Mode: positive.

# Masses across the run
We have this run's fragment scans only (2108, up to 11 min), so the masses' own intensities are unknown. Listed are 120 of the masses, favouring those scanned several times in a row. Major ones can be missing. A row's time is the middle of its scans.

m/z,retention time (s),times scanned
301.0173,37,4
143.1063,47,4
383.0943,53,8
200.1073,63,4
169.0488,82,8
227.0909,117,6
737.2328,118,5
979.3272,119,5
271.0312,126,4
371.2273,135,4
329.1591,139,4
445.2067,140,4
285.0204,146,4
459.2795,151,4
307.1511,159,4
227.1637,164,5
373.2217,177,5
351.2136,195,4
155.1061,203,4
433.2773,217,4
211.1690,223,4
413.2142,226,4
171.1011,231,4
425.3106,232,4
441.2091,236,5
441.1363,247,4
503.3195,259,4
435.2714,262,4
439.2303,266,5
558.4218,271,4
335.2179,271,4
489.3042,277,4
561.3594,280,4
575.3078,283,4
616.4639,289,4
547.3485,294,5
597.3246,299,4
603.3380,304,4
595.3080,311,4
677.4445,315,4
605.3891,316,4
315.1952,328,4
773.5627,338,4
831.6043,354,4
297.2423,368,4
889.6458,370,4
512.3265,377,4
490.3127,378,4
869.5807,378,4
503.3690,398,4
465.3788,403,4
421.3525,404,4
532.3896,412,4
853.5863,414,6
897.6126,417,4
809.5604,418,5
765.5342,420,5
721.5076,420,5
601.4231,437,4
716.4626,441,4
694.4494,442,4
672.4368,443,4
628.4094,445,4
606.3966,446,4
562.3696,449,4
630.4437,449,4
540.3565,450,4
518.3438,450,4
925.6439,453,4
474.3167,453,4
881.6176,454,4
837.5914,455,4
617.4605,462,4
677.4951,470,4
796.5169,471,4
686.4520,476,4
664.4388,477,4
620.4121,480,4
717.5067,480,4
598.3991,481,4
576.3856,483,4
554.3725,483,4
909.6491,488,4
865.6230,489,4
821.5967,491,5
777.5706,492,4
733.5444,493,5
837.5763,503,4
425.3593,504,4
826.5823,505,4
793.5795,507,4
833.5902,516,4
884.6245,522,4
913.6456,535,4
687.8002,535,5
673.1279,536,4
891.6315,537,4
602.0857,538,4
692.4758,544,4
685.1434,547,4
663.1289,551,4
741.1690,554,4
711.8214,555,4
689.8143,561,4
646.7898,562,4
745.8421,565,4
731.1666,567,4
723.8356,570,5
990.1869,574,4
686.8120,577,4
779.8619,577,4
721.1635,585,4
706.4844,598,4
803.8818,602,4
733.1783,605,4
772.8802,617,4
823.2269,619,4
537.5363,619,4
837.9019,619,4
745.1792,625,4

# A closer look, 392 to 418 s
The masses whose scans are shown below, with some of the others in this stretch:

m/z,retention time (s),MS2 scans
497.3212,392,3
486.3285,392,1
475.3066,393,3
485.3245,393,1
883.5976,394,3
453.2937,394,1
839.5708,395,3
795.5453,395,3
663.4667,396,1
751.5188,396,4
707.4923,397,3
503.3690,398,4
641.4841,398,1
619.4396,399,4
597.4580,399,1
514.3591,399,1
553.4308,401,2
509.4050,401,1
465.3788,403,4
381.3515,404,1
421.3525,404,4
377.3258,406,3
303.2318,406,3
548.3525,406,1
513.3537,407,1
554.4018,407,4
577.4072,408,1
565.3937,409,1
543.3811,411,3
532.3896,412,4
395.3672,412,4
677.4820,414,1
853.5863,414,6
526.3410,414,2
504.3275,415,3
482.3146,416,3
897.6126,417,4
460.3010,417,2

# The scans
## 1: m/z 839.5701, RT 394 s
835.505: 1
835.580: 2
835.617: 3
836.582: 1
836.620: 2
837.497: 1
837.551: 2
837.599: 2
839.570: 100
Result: Tentative composition C41H84NaO15+. Another ion of the same compound would help confirm this.

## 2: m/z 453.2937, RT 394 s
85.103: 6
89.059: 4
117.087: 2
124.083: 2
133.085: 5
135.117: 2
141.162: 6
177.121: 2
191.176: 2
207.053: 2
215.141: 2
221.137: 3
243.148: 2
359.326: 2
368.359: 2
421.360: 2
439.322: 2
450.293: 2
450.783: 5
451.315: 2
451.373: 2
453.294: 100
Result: Low-mass fragments fit 135.117 C10H15+, 89.059 C4H9O2+. Often a marker: 89.059 (polyethylene glycol unit); isomers are possible. Formula: undetermined. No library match.

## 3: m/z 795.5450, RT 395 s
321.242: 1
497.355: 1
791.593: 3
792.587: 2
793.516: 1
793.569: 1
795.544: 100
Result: Tentative composition C39H80NaO14+. Another ion of the same compound would help confirm this.

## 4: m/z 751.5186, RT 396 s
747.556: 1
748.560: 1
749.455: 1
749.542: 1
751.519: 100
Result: Tentative composition C37H76NaO13+. Another ion of the same compound would help confirm this.

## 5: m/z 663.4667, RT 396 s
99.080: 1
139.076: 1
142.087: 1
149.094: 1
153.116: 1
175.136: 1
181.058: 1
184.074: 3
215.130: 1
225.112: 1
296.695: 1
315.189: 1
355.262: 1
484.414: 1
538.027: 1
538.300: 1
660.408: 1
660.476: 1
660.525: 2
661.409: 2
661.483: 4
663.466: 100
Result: Low-mass fragments fit 139.076 C8H11O2+, 99.080 C6H11O+. Formula: undetermined. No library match.

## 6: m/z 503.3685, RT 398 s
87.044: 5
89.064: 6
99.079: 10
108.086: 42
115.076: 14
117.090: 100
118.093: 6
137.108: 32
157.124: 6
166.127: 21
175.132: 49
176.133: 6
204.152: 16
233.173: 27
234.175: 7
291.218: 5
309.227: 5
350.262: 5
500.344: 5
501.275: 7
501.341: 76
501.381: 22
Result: Low-mass fragments fit 137.108 C8H13N2+, 115.076 C6H11O2+. Formula: undetermined. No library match.

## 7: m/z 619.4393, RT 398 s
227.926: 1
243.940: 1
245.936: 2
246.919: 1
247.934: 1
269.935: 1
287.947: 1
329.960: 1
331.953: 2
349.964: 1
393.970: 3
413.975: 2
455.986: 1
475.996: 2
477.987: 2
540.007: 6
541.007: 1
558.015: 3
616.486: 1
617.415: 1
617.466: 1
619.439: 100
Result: The ion is C31H64NaO10+. Another ion of the same compound would help confirm this.

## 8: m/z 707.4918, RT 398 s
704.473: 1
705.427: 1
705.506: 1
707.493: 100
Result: Tentative composition C35H72NaO12+. Another ion of the same compound would help confirm this.

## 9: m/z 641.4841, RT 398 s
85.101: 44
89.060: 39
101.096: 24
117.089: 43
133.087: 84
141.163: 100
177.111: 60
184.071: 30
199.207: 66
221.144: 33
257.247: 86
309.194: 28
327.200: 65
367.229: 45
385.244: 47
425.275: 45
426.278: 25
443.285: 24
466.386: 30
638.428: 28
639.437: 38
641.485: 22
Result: Tentative composition C33H69O11+. This scan alone may not settle the call.

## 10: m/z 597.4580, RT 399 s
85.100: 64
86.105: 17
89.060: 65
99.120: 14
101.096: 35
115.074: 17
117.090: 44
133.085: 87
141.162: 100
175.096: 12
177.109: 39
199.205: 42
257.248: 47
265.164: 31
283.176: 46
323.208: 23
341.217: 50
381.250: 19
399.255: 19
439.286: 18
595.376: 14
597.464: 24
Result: The ion is C31H65O10+. This scan alone may not settle the call.

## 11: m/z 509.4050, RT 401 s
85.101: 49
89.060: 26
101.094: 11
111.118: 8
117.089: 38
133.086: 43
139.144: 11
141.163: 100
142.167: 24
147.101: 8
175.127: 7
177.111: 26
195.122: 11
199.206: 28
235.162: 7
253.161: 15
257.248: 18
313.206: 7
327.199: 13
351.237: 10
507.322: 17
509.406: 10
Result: Fragment formulas: 199.206 C13H27O+, 141.163 C10H21+, 85.101 C6H13+. Likely formula C27H56O8 ([M+H]+, ion C27H57O8+). Class: Organooxygen compounds.
Structure candidates for C27H56O8 [M+H]+, most likely first:
- CCCCCCCCCCOCC(C)OCC(C)OCC(C)OCCOCCOCCOCCO (in silico) 19%
- none of these 81%

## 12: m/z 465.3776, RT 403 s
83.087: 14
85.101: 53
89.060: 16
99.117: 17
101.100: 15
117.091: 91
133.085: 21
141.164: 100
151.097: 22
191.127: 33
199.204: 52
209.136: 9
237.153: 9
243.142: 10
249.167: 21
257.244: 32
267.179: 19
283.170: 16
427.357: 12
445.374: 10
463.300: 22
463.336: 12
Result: Fragment formulas: 141.164 C10H21+, 117.091 C6H13O2+. Likely formula C25H52O7 ([M+H]+, ion C25H53O7+). Class: Organooxygen compounds.
Structure candidates for C25H52O7 [M+H]+, most likely first:
- CCCCCCCCCCOCC(C)OCC(C)OCC(C)OCCOCCOCCO (in silico) 14%
- none of these 86%

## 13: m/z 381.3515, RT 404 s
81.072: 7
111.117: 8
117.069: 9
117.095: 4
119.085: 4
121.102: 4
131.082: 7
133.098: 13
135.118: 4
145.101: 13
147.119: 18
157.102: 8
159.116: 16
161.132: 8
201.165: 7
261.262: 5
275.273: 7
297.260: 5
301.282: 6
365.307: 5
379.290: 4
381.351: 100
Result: Tentative composition C28H45+.

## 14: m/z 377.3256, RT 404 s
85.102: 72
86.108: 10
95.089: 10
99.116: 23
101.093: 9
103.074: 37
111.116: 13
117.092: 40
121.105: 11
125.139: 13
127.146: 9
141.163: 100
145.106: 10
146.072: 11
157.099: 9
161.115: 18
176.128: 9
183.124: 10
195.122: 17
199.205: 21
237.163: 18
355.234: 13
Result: Likely formula C21H44O5 ([M+H]+, ion C21H45O5+). Class: Organooxygen compounds. This scan alone may not settle the call.

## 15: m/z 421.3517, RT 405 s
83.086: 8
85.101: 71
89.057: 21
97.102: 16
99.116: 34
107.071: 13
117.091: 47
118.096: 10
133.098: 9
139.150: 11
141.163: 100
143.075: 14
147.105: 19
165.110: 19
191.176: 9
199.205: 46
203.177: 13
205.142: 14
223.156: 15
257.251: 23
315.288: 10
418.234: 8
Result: Likely formula C23H48O6 ([M+H]+, ion C23H49O6+). This scan alone may not settle the call.

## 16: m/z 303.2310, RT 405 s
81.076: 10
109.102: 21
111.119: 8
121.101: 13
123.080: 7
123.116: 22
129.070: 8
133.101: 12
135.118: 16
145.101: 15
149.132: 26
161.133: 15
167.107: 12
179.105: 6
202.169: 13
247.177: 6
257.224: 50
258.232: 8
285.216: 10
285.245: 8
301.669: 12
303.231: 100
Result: Mass differences fit CH2O2 to 257.224. Fragment formulas: 161.133 C12H17+, 149.132 C11H17+, 145.101 C11H13+, 109.102 C8H13+. The ion is C20H31O2+.

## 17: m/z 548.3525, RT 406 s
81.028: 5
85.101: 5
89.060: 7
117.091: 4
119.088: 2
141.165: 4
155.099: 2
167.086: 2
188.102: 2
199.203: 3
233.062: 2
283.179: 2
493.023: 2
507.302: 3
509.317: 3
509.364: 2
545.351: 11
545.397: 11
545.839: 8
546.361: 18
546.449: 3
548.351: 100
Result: Low-mass fragments fit 117.091 C6H13O2+, 89.060 C4H9O2+, 85.101 C6H13+. Often a marker: 89.060 (polyethylene glycol unit); isomers are possible. Formula: undetermined. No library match.

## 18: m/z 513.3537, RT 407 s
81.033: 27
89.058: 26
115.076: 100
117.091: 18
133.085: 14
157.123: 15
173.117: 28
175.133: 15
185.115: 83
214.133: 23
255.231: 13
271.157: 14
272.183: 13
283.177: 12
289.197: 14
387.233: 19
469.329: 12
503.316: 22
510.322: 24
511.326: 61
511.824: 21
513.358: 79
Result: Low-mass fragments fit 173.117 C9H17O3+, 117.091 C6H13O2+. Formula: undetermined. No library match.

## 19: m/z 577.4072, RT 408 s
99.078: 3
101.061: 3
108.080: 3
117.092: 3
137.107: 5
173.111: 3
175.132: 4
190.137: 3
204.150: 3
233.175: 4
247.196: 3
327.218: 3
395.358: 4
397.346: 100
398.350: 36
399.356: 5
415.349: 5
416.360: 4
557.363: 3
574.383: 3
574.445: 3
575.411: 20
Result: Tentative composition C34H57O7+. This scan alone may not settle the call.
Structure candidates for C34H56O7 [M+H]+, most likely first:
- CC1CCC2(CC3CC4C5CCC6CC(OC7OC(CO)C(O)C(O)C7O)CCC6(C)C5CCC4(C)C3C2C)OC1 10%
- CC(C)C(C)CCC(C)C1CCC2C3CC=C4CC(OC5OC(CO)C(O)C(O)C5O)CCC4(C)C3C(=O)CC12C 9%
- none of these 81%

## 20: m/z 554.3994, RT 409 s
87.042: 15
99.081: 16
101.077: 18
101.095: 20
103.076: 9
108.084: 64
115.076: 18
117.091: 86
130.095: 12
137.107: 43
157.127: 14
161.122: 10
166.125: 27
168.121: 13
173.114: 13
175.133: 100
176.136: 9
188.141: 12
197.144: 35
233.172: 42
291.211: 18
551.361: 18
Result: Low-mass fragments fit 137.107 C8H13N2+, 115.076 C6H11O2+, 103.076 C5H11O2+, 99.081 C6H11O+. Formula: undetermined. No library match.

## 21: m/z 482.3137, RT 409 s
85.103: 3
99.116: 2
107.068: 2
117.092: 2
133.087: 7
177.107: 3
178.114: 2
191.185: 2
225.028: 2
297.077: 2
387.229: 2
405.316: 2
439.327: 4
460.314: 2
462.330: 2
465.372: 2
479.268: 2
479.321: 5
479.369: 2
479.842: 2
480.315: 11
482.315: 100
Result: Low-mass fragments fit 99.116 C7H15+. Formula: undetermined. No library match.

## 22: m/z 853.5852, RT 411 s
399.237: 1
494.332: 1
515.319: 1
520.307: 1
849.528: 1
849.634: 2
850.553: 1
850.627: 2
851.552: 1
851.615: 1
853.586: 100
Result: Tentative composition C42H86NaO15+. Another ion of the same compound would help confirm this.

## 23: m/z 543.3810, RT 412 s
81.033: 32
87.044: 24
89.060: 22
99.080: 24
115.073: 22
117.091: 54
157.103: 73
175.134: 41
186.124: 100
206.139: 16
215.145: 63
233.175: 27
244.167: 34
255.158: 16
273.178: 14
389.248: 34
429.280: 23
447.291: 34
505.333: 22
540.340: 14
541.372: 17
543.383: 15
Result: Low-mass fragments fit 117.091 C6H13O2+, 99.080 C6H11O+, 89.060 C4H9O2+, 87.044 C4H7O2+. Often a marker: 89.060 (polyethylene glycol unit); isomers are possible. Formula: undetermined. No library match.

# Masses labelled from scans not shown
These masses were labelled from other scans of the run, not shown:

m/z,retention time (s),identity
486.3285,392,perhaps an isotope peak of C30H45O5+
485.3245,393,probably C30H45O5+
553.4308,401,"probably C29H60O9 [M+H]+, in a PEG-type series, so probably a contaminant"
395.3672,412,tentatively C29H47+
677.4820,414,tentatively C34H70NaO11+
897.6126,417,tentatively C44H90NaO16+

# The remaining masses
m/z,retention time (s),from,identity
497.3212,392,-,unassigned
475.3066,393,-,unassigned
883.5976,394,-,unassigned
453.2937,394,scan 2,unassigned
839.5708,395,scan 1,tentatively C41H84NaO15+
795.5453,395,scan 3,tentatively C39H80NaO14+
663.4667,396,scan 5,unassigned
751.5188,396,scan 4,tentatively C37H76NaO13+
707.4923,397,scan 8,tentatively C35H72NaO12+
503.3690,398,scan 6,unassigned
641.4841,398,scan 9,"tentatively C33H69O11+, in a PEG-type series, so probably a contaminant"
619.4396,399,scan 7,probably C31H64NaO10+
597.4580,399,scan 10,"probably C31H65O10+, in a PEG-type series, so probably a contaminant"
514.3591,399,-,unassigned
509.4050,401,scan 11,"probably C27H56O8 [M+H]+, in a PEG-type series, so probably a contaminant"
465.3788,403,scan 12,"probably C25H52O7 [M+H]+, in a PEG-type series, so probably a contaminant"
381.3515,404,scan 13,tentatively C28H45+
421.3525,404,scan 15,"probably C23H48O6 [M+H]+, in a PEG-type series, so probably a contaminant"
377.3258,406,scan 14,"probably C21H44O5 [M+H]+, in a PEG-type series, so probably a contaminant"
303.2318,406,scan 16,probably C20H31O2+
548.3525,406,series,"probably an ethoxylated polymer, in a series 44.026 Da apart in neutral mass"
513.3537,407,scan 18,unassigned
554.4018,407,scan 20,unassigned
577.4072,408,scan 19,tentatively C34H57O7+
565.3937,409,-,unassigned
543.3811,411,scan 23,unassigned
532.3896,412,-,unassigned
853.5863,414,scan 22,tentatively C42H86NaO15+
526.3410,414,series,"probably an ethoxylated polymer, in a series 44.026 Da apart in neutral mass"
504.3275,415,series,"probably an ethoxylated polymer, in a series 44.026 Da apart in neutral mass"
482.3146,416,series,"probably an ethoxylated polymer, in a series 44.026 Da apart in neutral mass"
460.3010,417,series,"probably an ethoxylated polymer, in a series 44.026 Da apart in neutral mass"